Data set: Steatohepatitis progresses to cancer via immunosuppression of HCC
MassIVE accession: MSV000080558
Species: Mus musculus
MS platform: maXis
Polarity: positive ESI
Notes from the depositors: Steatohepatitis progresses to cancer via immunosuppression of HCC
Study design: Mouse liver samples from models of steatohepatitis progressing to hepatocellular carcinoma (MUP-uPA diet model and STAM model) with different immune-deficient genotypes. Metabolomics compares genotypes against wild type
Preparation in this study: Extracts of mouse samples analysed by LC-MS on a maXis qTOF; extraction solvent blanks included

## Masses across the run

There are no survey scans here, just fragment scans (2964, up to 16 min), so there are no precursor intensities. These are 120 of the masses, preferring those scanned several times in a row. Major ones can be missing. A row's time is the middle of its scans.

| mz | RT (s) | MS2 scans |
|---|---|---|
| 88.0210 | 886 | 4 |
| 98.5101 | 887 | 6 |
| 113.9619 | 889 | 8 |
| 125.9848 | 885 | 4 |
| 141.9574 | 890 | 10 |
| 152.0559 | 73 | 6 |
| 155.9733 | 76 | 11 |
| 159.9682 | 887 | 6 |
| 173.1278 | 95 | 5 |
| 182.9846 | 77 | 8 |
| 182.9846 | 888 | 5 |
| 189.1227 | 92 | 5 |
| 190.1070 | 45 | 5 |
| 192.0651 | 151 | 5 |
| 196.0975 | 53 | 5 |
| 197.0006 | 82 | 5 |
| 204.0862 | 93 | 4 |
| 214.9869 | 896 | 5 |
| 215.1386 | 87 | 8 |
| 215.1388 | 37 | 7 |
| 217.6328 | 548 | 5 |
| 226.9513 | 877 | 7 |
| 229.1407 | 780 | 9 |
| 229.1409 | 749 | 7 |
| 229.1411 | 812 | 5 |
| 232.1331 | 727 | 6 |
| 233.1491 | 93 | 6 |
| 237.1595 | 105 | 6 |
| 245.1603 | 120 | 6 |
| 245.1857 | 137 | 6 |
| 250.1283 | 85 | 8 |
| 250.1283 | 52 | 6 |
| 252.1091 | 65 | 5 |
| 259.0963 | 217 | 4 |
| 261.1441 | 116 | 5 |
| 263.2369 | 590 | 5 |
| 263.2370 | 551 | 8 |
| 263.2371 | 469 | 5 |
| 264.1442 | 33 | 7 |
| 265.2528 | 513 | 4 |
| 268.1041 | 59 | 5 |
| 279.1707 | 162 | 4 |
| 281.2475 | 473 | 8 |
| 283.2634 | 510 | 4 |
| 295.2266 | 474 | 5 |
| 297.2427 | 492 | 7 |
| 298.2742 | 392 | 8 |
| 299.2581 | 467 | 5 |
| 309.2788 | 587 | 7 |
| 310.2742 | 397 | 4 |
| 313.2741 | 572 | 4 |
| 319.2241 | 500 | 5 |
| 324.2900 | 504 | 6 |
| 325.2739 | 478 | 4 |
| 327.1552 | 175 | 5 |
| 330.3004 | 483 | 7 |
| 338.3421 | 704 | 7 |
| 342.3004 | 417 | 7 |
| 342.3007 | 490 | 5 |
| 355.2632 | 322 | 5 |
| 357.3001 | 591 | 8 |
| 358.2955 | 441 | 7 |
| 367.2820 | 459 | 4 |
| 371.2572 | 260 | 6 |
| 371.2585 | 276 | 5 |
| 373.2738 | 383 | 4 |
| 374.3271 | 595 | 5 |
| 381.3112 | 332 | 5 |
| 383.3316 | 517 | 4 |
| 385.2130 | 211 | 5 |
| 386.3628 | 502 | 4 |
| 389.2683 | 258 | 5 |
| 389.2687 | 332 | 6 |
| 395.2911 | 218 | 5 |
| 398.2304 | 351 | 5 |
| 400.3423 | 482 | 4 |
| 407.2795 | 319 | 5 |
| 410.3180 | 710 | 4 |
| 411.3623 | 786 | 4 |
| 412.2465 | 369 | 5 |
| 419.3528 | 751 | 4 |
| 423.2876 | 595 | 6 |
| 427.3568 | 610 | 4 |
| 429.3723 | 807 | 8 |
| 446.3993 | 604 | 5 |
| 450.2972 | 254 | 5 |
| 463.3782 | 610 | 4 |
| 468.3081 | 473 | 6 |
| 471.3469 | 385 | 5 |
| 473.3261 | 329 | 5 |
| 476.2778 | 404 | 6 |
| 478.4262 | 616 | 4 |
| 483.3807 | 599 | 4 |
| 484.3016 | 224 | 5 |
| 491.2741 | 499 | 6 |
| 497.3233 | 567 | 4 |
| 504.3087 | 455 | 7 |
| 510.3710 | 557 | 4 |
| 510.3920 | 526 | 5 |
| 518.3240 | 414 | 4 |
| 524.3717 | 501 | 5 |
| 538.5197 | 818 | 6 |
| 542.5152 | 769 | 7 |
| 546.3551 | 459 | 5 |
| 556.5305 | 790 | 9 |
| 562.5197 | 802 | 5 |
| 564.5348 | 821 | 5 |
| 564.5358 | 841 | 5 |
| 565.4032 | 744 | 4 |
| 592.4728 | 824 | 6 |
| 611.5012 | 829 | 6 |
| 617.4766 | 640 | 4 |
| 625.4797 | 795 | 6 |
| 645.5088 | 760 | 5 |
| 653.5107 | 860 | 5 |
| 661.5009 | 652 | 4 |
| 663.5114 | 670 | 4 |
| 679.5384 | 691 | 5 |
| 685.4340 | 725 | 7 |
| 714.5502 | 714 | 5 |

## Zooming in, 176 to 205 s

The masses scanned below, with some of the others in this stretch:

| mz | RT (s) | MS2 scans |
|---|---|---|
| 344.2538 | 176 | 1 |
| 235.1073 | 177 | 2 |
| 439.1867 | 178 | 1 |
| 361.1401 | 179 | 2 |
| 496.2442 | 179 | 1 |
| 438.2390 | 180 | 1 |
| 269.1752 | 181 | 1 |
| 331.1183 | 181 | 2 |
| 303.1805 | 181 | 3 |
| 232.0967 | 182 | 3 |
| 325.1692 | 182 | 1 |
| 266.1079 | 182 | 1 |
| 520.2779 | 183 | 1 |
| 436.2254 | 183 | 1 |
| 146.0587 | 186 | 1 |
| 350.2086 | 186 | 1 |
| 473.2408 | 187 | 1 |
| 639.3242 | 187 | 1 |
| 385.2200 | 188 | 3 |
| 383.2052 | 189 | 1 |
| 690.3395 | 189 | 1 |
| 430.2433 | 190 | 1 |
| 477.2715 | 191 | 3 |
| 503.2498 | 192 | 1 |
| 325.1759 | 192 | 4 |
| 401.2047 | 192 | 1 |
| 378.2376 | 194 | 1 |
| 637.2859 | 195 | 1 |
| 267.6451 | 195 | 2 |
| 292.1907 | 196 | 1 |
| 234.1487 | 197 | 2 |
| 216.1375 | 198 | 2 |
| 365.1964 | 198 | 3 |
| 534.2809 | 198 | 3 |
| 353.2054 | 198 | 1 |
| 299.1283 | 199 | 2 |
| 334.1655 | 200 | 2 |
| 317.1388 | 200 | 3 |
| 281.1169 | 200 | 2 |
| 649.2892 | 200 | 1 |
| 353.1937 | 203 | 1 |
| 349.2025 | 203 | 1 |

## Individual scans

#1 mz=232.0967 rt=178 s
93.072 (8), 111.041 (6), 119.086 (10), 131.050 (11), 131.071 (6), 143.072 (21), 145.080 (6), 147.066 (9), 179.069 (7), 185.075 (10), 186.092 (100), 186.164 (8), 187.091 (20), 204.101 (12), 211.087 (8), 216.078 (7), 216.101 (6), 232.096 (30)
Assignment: Assigned ions: 204.101 C12H14NO2+, 186.092 C12H12NO+, 179.069 C10H11O3+, 119.086 C9H11+. The ion is C13H14NO3+. Confidence 0.97.

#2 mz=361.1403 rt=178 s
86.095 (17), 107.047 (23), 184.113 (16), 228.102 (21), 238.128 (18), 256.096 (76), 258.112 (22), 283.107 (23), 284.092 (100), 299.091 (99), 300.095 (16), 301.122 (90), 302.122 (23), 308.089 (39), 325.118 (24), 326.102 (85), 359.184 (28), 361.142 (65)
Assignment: Losses from the precursor: H2O + NH3 to 326.102, 2 H2O to 325.118. No formula scored well. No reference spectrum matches.

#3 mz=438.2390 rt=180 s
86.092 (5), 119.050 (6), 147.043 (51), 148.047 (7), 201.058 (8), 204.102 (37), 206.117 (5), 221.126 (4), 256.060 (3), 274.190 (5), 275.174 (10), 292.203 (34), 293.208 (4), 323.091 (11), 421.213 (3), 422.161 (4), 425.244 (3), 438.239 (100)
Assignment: Diagnostic: 147.043 coumaroyl acylium. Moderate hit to Dicoumaroyl Spermidine, O=C(C=Cc1ccc(O)cc1)NCCCCNCCCNC(=O)C=Cc1ccc(O)cc1; C25H31N3O4 as [M+H]+. The formula is firmer than the structure.

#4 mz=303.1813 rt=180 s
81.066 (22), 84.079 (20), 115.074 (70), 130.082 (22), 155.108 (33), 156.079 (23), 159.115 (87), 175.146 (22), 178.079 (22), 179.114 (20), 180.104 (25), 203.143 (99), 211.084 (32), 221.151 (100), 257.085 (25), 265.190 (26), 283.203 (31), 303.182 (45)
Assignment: No formula scored well. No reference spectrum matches.

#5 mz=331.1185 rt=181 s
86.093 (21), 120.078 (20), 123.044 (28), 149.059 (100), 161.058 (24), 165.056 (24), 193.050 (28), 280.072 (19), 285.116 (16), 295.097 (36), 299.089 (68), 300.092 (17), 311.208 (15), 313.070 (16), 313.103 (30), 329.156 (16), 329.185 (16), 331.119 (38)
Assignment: Losses from the precursor: 2 H2O to 295.097. Assigned product ions: 299.089 C17H15O5+, 295.097 C18H15O4+, 149.059 C9H9O2+, 123.044 C7H7O2+. C18H19O6+; most likely C18H18O6 as [M+H]+. No structure assigned.

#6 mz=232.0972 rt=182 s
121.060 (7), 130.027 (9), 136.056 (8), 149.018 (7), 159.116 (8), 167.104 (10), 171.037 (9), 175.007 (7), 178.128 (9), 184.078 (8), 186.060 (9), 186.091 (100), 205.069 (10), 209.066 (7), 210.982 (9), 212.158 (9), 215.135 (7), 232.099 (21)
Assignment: Losses from the precursor: CH2O2 to 186.091. Best ion formula, uncertain: C13H14NO3+. Confidence 0.60.

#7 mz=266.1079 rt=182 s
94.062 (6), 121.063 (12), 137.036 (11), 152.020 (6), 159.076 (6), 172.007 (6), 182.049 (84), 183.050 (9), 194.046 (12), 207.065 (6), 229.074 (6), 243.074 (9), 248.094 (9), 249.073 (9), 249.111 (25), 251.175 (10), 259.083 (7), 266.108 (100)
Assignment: No formula scored well. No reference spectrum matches.

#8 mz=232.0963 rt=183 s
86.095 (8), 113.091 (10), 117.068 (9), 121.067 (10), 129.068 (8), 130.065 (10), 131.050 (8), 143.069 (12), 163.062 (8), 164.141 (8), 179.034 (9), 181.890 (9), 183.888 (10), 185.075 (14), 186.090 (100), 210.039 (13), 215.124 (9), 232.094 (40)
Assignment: Losses from the precursor: CH2O2 to 186.090. Best ion formula, uncertain: C13H14NO3+. Confidence 0.84.

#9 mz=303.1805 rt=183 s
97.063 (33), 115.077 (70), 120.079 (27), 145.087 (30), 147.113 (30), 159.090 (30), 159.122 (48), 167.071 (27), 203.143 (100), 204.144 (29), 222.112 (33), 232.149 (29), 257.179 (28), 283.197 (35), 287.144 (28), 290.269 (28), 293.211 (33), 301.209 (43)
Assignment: No formula scored well. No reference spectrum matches.

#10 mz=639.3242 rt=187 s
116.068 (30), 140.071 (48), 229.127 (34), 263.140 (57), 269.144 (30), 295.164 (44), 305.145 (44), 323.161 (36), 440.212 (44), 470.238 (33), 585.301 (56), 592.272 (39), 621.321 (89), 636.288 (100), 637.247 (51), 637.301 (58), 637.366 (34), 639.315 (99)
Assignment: By mass alone: 140.071 C7H10NO2+. No formula scored well. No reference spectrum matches.

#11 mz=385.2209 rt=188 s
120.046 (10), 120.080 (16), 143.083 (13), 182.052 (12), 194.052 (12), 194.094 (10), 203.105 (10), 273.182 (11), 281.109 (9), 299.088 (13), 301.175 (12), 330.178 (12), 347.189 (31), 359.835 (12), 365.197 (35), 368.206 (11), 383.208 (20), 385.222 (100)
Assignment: By mass alone: 120.080 C8H10N+. No formula scored well. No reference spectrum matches.

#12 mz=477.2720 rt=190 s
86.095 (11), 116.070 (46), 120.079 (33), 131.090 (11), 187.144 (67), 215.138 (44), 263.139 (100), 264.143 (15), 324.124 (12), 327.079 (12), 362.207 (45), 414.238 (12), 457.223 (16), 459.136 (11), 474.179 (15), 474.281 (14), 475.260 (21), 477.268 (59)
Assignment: Assigned ions: 263.139 C14H19N2O3+, 187.144 C9H19N2O2+. Best ion formula, uncertain: C24H37N4O6+. Confidence 0.60.

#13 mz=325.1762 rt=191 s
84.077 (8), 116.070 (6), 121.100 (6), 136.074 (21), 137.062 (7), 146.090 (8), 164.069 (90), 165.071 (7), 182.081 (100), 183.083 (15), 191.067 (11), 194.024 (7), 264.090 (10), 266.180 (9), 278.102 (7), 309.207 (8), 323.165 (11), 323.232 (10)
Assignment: Fragments: 182.081 C9H12NO3+, 116.070 C5H10NO2+. Best ion formula, uncertain: C16H25N2O5+.

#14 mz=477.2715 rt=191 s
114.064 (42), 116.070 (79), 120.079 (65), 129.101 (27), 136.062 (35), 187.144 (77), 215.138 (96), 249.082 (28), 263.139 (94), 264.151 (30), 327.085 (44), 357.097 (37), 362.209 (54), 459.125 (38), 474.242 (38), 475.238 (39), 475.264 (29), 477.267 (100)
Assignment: Peaks explained: 263.139 C14H19N2O3+, 215.138 C10H19N2O3+, 116.070 C5H10NO2+. Best ion formula, uncertain: C24H37N4O6+.

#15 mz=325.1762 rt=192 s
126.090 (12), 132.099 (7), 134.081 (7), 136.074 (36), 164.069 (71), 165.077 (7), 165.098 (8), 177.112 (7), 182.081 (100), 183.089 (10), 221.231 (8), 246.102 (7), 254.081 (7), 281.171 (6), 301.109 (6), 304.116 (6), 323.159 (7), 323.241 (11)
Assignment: Best ion formula, uncertain: C16H25N2O5+. A better scan would help confirm this. Confidence 0.69.

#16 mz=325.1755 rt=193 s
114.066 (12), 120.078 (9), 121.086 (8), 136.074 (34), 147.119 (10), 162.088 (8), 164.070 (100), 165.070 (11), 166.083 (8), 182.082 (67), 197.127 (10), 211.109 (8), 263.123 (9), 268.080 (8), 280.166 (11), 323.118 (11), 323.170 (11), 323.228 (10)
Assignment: Fragments: 165.070 C13H9+, 164.070 C9H10NO2+, 136.074 C8H10NO+. Best ion formula, uncertain: C16H25N2O5+. Confidence 0.63.

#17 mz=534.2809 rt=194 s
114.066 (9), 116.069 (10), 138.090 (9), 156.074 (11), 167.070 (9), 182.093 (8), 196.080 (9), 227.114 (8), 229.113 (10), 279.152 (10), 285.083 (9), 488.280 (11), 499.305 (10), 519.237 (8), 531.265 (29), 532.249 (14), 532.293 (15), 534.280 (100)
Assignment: By mass alone: 114.066 C4H8N3O+. No formula scored well. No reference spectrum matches.

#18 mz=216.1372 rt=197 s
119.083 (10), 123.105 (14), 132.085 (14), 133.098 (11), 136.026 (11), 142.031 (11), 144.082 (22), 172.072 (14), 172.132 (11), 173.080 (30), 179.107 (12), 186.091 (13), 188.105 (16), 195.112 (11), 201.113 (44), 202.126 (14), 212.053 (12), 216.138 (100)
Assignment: Losses from the precursor: C2H4 to 188.105. Best ion formula, uncertain: C14H18NO+. A better scan would help confirm this.

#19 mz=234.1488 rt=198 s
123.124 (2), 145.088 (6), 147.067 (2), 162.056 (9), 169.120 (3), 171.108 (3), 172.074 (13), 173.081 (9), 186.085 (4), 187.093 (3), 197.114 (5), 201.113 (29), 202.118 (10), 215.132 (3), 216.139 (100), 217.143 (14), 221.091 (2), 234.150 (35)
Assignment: Losses from the precursor: H2O to 216.139. The ion is C14H20NO2+. A better scan would help confirm this. Confidence 0.98.

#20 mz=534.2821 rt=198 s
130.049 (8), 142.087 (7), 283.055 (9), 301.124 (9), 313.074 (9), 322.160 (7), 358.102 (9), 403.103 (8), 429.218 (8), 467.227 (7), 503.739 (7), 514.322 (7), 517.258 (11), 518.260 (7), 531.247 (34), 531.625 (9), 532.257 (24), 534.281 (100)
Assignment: By mass alone: 130.049 C5H8NO3+. No formula scored well. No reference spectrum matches.

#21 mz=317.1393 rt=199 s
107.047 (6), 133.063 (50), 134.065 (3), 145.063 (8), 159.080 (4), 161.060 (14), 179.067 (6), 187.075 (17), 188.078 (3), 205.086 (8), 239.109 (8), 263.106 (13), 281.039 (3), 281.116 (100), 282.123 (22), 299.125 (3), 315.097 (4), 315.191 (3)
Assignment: Losses from the precursor: 2 H2O to 281.116, 3 H2O to 263.106. Best ion formula, uncertain: C18H21O5+. A better scan would help confirm this. Confidence 0.88.

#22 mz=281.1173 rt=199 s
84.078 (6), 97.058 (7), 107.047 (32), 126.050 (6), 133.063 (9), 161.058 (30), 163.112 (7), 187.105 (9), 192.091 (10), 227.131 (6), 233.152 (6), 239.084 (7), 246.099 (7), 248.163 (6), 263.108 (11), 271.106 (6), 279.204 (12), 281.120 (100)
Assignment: No formula scored well. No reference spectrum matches.

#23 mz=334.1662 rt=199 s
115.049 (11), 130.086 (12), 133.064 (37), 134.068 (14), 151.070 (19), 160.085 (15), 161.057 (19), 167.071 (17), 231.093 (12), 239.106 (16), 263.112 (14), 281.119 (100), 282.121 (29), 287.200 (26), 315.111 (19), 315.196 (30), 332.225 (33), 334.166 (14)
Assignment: Best ion formula, uncertain: C18H24NO5+. A better scan would help confirm this.

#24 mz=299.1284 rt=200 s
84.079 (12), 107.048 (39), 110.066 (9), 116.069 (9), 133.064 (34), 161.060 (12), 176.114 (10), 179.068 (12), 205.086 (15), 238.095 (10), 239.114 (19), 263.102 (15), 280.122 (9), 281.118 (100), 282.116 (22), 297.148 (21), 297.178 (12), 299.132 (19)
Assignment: Losses from the precursor: H2O to 281.118. No formula scored well. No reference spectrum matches.

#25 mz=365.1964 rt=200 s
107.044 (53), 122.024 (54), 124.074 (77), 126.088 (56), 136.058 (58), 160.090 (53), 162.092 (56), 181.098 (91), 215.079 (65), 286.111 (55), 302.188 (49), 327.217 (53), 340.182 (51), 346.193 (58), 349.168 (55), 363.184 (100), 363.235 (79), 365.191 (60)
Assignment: Best ion formula, uncertain: C20H29O6+. A better scan would help confirm this. Much of the strong signal is not assigned to this ion.

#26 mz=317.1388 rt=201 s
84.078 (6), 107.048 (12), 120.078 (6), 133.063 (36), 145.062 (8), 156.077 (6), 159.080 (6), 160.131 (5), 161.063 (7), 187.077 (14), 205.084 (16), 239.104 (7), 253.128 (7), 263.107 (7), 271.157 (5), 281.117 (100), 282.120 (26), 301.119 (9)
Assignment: Losses from the precursor: 2 H2O to 281.117. Best ion formula, uncertain: C18H21O5+. A better scan would help confirm this.

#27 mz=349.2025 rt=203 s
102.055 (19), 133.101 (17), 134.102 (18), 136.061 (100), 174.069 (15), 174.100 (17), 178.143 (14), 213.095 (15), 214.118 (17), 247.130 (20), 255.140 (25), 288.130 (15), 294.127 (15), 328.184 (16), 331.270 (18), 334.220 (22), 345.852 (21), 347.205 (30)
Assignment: By mass alone: 136.061 C5H6N5+, 133.101 C10H13+, 102.055 C4H8NO2+. No formula scored well. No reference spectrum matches.

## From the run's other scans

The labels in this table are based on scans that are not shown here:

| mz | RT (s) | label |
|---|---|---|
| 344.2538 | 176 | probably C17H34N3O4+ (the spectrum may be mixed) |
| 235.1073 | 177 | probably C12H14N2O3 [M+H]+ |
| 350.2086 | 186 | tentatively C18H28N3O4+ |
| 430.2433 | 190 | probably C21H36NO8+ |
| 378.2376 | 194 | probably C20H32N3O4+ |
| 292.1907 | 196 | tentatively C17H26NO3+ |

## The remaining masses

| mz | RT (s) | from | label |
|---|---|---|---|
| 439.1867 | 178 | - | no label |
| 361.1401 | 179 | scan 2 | no label |
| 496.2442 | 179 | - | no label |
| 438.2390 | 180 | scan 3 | tentatively Dicoumaroyl Spermidine or an isomer, C25H31N3O4 [M+H]+ |
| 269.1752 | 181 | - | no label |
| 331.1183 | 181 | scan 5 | probably C18H18O6 [M+H]+ |
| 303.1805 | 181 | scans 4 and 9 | no label |
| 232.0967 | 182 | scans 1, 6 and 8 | C13H14NO3+ |
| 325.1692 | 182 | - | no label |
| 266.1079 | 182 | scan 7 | no label |
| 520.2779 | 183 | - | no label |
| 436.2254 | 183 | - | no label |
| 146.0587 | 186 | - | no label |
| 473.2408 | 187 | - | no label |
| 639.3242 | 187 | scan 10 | no label |
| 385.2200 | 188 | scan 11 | no label |
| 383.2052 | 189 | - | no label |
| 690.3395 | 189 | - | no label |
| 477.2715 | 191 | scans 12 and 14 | tentatively C24H37N4O6+ |
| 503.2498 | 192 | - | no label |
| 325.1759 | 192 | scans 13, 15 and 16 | tentatively C16H25N2O5+ |
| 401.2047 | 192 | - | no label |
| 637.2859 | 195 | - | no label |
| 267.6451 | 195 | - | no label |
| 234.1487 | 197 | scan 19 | probably C14H20NO2+ |
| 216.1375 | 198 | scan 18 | tentatively C14H18NO+ |
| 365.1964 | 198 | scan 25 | tentatively C20H29O6+ (the spectrum may be mixed) |
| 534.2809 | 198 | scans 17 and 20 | no label |
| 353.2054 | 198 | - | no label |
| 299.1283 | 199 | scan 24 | no label |
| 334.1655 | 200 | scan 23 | tentatively C18H24NO5+ |
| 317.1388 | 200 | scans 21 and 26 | tentatively C18H21O5+ |
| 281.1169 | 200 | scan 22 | no label |
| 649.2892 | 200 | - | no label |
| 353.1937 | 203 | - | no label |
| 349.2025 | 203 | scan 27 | no label |